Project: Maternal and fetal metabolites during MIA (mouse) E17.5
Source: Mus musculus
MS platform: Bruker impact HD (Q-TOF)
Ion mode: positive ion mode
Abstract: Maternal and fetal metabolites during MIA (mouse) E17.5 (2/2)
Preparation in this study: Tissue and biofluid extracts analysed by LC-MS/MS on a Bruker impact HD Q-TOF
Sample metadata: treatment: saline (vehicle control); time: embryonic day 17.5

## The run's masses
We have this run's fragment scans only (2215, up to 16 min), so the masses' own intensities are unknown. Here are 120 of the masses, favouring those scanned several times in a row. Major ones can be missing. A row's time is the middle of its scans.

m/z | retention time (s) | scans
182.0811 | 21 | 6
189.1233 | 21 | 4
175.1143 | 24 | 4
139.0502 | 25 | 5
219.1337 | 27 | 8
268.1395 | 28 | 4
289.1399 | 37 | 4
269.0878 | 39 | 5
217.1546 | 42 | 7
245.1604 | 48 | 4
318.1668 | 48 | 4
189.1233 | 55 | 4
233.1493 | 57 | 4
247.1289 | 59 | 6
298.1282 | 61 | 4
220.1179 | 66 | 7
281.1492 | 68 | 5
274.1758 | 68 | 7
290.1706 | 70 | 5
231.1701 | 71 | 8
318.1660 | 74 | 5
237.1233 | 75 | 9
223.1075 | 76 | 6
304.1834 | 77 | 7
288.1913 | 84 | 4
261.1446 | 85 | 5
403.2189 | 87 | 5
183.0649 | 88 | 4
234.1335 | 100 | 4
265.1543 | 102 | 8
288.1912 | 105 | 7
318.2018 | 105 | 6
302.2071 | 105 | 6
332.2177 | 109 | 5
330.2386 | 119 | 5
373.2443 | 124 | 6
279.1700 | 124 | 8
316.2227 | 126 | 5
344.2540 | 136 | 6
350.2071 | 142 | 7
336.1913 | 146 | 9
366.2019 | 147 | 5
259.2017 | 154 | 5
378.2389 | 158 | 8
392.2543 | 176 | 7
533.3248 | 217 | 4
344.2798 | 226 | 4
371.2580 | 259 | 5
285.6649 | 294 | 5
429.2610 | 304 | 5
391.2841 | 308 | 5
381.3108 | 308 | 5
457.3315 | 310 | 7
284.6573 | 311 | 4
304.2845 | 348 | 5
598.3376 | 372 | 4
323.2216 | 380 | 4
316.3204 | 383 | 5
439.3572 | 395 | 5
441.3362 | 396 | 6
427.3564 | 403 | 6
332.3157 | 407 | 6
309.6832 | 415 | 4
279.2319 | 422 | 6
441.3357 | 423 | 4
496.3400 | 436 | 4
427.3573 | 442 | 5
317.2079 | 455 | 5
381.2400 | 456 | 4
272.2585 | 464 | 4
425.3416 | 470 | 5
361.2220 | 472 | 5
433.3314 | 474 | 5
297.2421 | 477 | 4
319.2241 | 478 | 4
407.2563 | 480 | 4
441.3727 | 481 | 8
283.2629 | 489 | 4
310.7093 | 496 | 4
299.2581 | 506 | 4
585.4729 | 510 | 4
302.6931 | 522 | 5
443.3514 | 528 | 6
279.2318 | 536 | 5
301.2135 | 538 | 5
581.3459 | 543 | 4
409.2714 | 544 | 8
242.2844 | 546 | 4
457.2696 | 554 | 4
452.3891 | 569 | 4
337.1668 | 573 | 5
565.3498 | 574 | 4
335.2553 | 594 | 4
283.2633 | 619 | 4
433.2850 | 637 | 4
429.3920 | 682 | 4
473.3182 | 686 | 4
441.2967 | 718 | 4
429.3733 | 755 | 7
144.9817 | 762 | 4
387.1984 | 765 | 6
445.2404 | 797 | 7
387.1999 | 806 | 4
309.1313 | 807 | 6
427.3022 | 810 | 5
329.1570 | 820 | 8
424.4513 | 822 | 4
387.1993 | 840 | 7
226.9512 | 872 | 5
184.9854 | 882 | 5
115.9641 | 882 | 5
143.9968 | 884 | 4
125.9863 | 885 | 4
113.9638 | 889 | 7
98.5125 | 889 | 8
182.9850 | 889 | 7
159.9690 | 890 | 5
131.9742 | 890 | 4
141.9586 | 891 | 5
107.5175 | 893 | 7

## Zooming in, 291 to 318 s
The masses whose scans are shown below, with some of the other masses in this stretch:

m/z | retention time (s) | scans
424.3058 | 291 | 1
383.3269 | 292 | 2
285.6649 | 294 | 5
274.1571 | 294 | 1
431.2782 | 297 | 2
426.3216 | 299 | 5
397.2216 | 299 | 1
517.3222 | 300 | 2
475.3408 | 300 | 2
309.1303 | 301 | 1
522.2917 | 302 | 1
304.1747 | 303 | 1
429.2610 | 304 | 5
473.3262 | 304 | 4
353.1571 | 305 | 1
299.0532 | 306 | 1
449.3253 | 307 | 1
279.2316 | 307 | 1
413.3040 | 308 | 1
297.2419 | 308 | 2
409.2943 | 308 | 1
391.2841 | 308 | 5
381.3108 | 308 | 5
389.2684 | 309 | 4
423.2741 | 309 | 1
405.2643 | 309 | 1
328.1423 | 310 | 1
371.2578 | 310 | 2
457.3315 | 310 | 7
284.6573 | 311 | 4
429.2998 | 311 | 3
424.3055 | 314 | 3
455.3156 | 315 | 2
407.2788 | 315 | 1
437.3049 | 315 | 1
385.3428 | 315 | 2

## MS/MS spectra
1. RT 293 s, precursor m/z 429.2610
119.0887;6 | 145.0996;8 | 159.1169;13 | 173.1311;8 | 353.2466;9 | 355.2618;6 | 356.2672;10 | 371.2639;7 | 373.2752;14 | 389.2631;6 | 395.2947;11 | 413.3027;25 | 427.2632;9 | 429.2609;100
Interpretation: Ion formula C24H38NaO5+; adduct and structure open.

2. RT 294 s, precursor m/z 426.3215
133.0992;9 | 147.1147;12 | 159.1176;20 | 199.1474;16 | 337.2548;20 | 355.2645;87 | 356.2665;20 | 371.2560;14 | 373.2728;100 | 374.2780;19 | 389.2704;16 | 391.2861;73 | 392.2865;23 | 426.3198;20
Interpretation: Ion formula C24H44NO5+; adduct and structure open. A better scan would help confirm this.

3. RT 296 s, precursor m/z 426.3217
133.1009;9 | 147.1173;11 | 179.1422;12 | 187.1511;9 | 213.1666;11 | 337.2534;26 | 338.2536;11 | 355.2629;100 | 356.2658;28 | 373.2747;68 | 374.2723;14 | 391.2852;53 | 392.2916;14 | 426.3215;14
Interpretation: C24H40O5, [M+NH4]+: cholic acid or an isomer (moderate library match). C12CC(O)CCC1(C)C1CC(O)C3(C)C(C(C)CCC(=O)O)CCC3C1C(O)C2.
Peak assignments:
  133.1009 = C10H13+
  147.1173 = C11H15+
  337.2534 = C24H33O+
  355.2629 = C24H35O2+
  373.2747 = C24H37O3+ (loss of 2 H2O + NH3)
  391.2852 = C24H39O4+ (loss of H2O + NH3)
  426.3215 = C24H44NO5+ (precursor)

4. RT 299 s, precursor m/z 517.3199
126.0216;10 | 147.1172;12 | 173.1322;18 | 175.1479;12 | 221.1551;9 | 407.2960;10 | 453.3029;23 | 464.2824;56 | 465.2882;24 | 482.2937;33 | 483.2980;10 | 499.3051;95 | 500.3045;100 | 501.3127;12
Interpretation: Neutral losses: CH2O2 + H2O to 453.3029. Fragments with one fitting formula: 173.1322 C13H17+, 147.1172 C11H15+.

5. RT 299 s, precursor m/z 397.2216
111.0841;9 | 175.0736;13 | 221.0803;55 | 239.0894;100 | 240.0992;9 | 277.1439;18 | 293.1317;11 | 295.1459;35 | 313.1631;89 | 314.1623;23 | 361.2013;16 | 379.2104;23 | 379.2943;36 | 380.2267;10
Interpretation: Neutral losses: H2O to 379.2104, 2 H2O to 361.2013.

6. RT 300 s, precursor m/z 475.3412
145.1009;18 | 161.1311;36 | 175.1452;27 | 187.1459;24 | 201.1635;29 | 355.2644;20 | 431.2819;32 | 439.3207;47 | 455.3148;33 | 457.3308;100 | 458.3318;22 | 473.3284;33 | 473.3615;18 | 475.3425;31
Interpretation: Ion formula C29H47O5+; adduct and structure open. A better scan would help confirm this.

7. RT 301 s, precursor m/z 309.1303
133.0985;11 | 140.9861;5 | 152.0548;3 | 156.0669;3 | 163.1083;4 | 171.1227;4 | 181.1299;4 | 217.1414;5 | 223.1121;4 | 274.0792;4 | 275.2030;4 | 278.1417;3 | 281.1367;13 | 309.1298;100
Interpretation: Best ion formula, uncertain: C14H22NaO6+.

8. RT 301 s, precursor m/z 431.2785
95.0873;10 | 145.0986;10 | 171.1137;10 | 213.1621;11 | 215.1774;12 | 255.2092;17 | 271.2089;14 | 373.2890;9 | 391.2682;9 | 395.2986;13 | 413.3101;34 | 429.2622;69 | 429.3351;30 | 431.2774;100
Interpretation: Appears at about the same time as scan 3, and together they fit one molecule, C24H40O5, as [M+NH4]+ there and [M+Na]+ here. Without that clue: Best ion formula, uncertain: C26H39O5+.

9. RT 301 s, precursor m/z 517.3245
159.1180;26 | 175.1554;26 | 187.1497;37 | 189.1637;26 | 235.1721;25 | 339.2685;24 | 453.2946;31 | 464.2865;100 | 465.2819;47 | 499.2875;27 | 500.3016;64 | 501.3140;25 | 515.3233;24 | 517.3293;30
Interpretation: Not annotated.

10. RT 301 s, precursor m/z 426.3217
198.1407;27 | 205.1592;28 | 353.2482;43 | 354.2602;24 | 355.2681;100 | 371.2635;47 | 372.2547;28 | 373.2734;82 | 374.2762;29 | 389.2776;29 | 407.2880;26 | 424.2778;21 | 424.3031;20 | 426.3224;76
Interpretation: Best ion formula, uncertain: C24H44NO5+. Much of the strong signal is not assigned to this ion.

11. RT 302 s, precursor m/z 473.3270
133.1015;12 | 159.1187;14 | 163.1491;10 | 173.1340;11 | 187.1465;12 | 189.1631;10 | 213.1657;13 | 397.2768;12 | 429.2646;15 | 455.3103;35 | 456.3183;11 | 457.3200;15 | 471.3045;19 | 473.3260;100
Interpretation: Ion formula C29H45O5+; adduct and structure open. A better scan would help confirm this.

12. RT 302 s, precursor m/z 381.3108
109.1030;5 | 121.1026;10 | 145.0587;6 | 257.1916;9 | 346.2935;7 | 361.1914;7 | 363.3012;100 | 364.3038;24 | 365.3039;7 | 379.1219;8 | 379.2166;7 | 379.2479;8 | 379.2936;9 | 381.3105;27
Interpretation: Best ion formula, uncertain: C22H41N2O3+. (p = 0.90).
Peak assignments:
  363.3012 = C22H39N2O2+ (loss of H2O)
  381.3105 = C22H41N2O3+ (precursor)

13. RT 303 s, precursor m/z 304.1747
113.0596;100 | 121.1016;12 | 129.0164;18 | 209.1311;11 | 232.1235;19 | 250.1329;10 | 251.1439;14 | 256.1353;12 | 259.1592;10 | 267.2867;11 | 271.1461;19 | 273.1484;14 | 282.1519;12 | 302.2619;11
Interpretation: Best ion formula, uncertain: C14H26NO6+. Much of the strong signal is not assigned to this ion.

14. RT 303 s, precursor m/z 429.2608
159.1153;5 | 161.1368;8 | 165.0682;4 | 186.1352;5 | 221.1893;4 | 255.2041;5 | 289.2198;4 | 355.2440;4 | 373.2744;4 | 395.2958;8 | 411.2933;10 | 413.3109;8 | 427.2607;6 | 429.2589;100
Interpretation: Ion formula C24H38NaO5+; adduct and structure open. A better scan would help confirm this.

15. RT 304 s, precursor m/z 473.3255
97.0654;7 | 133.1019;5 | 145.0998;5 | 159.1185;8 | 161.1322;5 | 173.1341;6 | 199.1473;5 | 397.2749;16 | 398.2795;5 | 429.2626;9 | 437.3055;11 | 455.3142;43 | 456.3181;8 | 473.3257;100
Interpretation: Ion formula C29H45O5+; adduct and structure open. (p = 1.00).
Peak assignments:
  97.0654 = C6H9O+
  133.1019 = C10H13+
  161.1322 = C12H17+
  199.1473 = C15H19+
  397.2749 = C26H37O3+ (loss of C3H8O2)
  429.2626 = C26H37O5+ (loss of C3H8)
  437.3055 = C29H41O3+ (loss of 2 H2O)
  455.3142 = C29H43O4+ (loss of H2O)
  473.3257 = C29H45O5+ (precursor)

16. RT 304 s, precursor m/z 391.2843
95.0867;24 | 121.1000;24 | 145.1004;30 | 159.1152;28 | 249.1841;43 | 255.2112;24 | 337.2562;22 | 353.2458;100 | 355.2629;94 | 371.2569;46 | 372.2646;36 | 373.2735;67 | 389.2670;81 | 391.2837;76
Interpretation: Ion formula C24H39O4+; adduct and structure open.

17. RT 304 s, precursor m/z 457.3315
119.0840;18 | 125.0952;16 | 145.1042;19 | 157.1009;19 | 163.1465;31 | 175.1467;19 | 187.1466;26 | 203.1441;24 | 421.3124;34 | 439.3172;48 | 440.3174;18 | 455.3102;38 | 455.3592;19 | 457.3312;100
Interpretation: Best ion formula, uncertain: C29H45O4+.

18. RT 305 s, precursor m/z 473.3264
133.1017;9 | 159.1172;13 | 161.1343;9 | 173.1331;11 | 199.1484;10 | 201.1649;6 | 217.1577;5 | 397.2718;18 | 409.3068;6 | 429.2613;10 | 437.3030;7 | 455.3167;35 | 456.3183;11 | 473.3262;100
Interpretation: Ion formula C29H45O5+; adduct and structure open. (p = 1.00).
Peak assignments:
  133.1017 = C10H13+
  159.1172 = C12H15+
  173.1331 = C13H17+
  199.1484 = C15H19+
  217.1577 = C15H21O+
  397.2718 = C26H37O3+ (loss of C3H8O2)
  437.3030 = C29H41O3+ (loss of 2 H2O)
  455.3167 = C29H43O4+ (loss of H2O)
  473.3262 = C29H45O5+ (precursor)

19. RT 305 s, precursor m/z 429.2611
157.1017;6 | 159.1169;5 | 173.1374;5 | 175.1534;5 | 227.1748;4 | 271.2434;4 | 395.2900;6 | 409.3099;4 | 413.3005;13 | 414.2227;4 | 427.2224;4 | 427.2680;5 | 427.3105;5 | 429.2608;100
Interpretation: Ion formula C24H38NaO5+; adduct and structure open. A better scan would help confirm this.

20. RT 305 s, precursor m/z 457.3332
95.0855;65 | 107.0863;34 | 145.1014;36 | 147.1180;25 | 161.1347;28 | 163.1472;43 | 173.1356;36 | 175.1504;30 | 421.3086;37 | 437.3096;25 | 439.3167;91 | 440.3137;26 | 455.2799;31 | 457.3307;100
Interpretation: Ion formula C29H45O4+; adduct and structure open. A better scan would help confirm this.

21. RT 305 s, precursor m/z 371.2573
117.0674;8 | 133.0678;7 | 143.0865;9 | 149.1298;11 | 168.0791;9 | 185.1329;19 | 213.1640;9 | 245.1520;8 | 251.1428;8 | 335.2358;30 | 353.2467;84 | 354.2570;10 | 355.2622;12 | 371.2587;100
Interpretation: Ion formula C24H35O3+; adduct and structure open. (p = 0.99).
Peak assignments:
  185.1329 = C14H17+ (loss of C10H18O3)
  213.1640 = C16H21+ (loss of C8H14O3)
  335.2358 = C24H31O+ (loss of 2 H2O)
  353.2467 = C24H33O2+ (loss of H2O)
  371.2587 = C24H35O3+ (precursor)

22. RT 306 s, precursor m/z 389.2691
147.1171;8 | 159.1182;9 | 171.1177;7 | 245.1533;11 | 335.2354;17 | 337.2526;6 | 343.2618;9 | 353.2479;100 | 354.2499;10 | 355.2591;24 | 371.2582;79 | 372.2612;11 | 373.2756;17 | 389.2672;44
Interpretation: Ion formula C24H37O4+; adduct and structure open. (p = 1.00).
Peak assignments:
  147.1171 = C11H15+
  171.1177 = C13H15+
  245.1533 = C16H21O2+ (loss of C8H16O2)
  335.2354 = C24H31O+ (loss of 3 H2O)
  343.2618 = C23H35O2+ (loss of CH2O2)
  353.2479 = C24H33O2+ (loss of 2 H2O)
  371.2582 = C24H35O3+ (loss of H2O)
  389.2672 = C24H37O4+ (precursor)

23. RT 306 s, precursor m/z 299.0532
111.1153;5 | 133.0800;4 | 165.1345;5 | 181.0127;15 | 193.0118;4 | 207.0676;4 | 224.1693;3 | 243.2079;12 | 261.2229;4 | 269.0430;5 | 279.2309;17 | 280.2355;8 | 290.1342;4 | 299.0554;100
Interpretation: Neutral losses: CH2O to 269.0430.

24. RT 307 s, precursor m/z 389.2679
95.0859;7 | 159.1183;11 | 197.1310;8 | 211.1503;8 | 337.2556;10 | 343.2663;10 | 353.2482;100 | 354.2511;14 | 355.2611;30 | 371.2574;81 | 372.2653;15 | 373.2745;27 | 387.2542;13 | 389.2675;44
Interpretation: Ion formula C24H37O4+; adduct and structure open. (p = 1.00).
Peak assignments:
  95.0859 = C7H11+
  353.2482 = C24H33O2+ (loss of 2 H2O)
  371.2574 = C24H35O3+ (loss of H2O)
  372.2653 = C24H36O3+•
  389.2675 = C24H37O4+ (precursor)

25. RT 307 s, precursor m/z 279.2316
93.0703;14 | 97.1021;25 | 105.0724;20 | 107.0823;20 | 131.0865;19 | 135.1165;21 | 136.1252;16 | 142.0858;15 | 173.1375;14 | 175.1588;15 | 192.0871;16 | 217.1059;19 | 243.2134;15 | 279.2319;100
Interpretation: Ion formula C18H31O2+; adduct and structure open.

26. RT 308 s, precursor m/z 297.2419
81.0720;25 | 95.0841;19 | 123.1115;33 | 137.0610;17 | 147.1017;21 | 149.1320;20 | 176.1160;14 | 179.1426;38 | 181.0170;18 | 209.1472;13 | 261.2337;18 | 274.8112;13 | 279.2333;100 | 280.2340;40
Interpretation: Ion formula C18H33O3+; adduct and structure open. Much of the strong signal is not assigned to this ion.

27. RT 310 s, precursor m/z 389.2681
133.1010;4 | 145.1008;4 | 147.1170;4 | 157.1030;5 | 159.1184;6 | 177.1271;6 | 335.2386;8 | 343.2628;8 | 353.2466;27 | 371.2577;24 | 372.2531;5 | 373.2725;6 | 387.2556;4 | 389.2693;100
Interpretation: Ion formula C24H37O4+; adduct and structure open. (p = 1.00).
Peak assignments:
  133.1010 = C10H13+
  145.1008 = C11H13+
  147.1170 = C11H15+
  177.1271 = C12H17O+
  343.2628 = C23H35O2+ (loss of CH2O2)
  353.2466 = C24H33O2+ (loss of 2 H2O)
  371.2577 = C24H35O3+ (loss of H2O)
  389.2693 = C24H37O4+ (precursor)
Chance of each structure:
  3,12-Diketocholanic acid, CC(CCC(=O)O)C1CCC2C3CCC4CC(=O)CCC4(C)C3CC(=O)C12C as [M+H]+, p=0.07
  9(11),(5beta)-Cholenic acid-3alpha-ol-12-one, CC(CCC(=O)O)C1CCC2C3CCC4CC(O)CCC4(C)C3=CC(=O)C12C as [M+H]+, p=0.07
  3beta-Hydroxy-11-oxo-5beta-chol-8-en-24-oic Acid, CC(CCC(=O)O)C1CCC2C3=C(C(=O)CC21C)C1(C)CCC(O)CC1CC3 as [M+H]+, p=0.06
  CC(CCC(=O)O)C1CCC2C3C(=O)C(O)C4CC(O)CCC4(C)C3CCC12C as [M+H-H2O]+, p=0.04
  something else, p=0.76

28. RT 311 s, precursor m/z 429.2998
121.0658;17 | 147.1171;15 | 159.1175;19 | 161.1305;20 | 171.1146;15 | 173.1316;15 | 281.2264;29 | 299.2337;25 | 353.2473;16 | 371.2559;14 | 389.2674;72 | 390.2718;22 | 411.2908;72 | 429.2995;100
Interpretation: Ion formula C27H41O4+; adduct and structure open. (p = 0.99).
Peak assignments:
  147.1171 = C11H15+
  159.1175 = C12H15+
  173.1316 = C13H17+
  281.2264 = C21H29+ (loss of C6H12O4)
  353.2473 = C24H33O2+ (loss of C3H8O2)
  389.2674 = C24H37O4+ (loss of C3H4)
  411.2908 = C27H39O3+ (loss of H2O)
  429.2995 = C27H41O4+ (precursor)

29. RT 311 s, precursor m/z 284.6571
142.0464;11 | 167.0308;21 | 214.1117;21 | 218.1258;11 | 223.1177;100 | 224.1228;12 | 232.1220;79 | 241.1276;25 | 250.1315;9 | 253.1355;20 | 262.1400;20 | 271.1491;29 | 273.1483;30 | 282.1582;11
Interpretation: No annotation.

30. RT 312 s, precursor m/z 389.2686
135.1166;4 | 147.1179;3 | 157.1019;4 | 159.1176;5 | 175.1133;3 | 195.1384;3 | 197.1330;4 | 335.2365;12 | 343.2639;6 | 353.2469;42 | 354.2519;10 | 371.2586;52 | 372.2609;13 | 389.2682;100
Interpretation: Ion formula C24H37O4+; adduct and structure open. (p = 1.00).
Peak assignments:
  135.1166 = C10H15+
  157.1019 = C12H13+
  159.1176 = C12H15+
  195.1384 = C12H19O2+ (loss of C12H18O2)
  197.1330 = C15H17+ (loss of C9H20O4)
  335.2365 = C24H31O+ (loss of 3 H2O)
  343.2639 = C23H35O2+ (loss of CH2O2)
  353.2469 = C24H33O2+ (loss of 2 H2O)
  371.2586 = C24H35O3+ (loss of H2O)
  389.2682 = C24H37O4+ (precursor)

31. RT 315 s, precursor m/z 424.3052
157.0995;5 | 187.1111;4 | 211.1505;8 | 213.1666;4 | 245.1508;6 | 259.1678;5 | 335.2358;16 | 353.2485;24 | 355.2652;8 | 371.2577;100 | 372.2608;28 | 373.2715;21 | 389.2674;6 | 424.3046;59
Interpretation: Ion formula C24H42NO5+; adduct and structure open. This ion alone may not settle the call. (p = 0.98).
Peak assignments:
  187.1111 = C13H15O+
  335.2358 = C24H31O+
  353.2485 = C24H33O2+
  371.2577 = C24H35O3+ (loss of 2 H2O + NH3)
  389.2674 = C24H37O4+ (loss of H2O + NH3)
  424.3046 = C24H42NO5+ (precursor)

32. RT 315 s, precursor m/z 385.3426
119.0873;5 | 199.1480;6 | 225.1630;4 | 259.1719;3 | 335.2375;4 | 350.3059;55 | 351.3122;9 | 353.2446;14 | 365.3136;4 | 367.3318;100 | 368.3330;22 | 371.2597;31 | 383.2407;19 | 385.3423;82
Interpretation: Best ion formula, uncertain: C22H45N2O3+. (p = 0.72).
Peak assignments:
  199.1480 = C15H19+
  350.3059 = C22H40NO2+ (loss of H2O + NH3)
  367.3318 = C22H43N2O2+ (loss of H2O)
  385.3423 = C22H45N2O3+ (precursor)

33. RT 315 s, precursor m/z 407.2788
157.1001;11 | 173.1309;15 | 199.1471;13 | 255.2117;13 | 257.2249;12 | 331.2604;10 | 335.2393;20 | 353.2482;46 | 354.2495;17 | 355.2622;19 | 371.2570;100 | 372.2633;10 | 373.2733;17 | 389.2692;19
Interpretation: Ion formula C24H39O5+; adduct and structure open. (p = 1.00).
Peak assignments:
  157.1001 = C12H13+
  199.1471 = C15H19+
  255.2117 = C19H27+ (loss of C5H12O5)
  353.2482 = C24H33O2+ (loss of 3 H2O)
  371.2570 = C24H35O3+ (loss of 2 H2O)
  389.2692 = C24H37O4+ (loss of H2O)

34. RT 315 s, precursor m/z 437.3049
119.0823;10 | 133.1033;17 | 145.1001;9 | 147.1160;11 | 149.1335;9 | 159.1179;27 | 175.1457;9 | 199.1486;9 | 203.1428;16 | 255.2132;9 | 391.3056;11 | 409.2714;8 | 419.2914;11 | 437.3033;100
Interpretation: Best ion formula, uncertain: C29H41O3+.

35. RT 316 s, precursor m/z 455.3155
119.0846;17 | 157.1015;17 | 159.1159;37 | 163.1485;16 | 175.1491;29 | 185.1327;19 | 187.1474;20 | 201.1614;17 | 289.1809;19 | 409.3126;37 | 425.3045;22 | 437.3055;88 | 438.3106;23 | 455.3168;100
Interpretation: Ion formula C29H43O4+; adduct and structure open. (p = 1.00).
Peak assignments:
  119.0846 = C9H11+
  157.1015 = C12H13+
  159.1159 = C12H15+
  163.1485 = C12H19+
  185.1327 = C14H17+
  187.1474 = C14H19+
  425.3045 = C28H41O3+ (loss of CH2O)
  437.3055 = C29H41O3+ (loss of H2O)
  455.3168 = C29H43O4+ (precursor)

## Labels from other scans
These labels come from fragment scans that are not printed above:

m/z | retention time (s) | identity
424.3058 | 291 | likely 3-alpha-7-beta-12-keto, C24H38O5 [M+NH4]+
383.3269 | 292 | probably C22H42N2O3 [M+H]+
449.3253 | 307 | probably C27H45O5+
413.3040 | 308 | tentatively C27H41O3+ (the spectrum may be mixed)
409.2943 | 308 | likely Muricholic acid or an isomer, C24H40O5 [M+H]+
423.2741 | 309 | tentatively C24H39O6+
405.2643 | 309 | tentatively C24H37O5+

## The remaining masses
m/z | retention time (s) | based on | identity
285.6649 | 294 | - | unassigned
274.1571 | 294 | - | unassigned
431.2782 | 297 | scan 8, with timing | tentatively C26H39O5+, though it may just be [M+Na]+ of the molecule that gives 426.3216 (tentatively cholic acid or an isomer)
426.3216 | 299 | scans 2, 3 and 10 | tentatively cholic acid or an isomer, C24H40O5 [M+NH4]+
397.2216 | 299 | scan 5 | unassigned
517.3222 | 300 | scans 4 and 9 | unassigned
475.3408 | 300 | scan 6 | probably C29H47O5+
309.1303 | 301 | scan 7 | tentatively C14H22NaO6+
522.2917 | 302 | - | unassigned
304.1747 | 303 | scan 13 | tentatively C14H26NO6+ (the spectrum may be mixed)
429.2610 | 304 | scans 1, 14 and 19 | probably C24H38NaO5+
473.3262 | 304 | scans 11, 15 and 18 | probably C29H45O5+
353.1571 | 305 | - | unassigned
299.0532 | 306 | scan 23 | unassigned
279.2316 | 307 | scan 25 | probably C18H31O2+
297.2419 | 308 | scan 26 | probably C18H33O3+ (the spectrum may be mixed)
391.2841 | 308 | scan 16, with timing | probably [M+H-H2O]+ of the molecule that gives 409.2943 (likely Muricholic acid or an isomer)
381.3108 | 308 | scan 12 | tentatively C22H41N2O3+
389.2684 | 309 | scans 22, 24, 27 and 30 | C24H37O4+
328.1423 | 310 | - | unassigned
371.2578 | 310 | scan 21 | C24H35O3+
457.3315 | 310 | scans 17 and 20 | tentatively C29H45O4+
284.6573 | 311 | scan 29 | unassigned
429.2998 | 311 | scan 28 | C27H41O4+
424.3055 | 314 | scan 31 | probably C24H42NO5+
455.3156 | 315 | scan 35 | C29H43O4+
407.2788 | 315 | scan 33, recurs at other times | C24H39O5+ (perhaps background, or a peak's tail)
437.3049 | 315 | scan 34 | tentatively C29H41O3+
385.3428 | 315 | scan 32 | tentatively C22H45N2O3+

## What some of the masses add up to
- At 308 s, 2 masses probably come from one molecule, likely Muricholic acid or an isomer (C24H40O5): 409.2943 [M+H]+ and 391.2841 [M+H-H2O]+.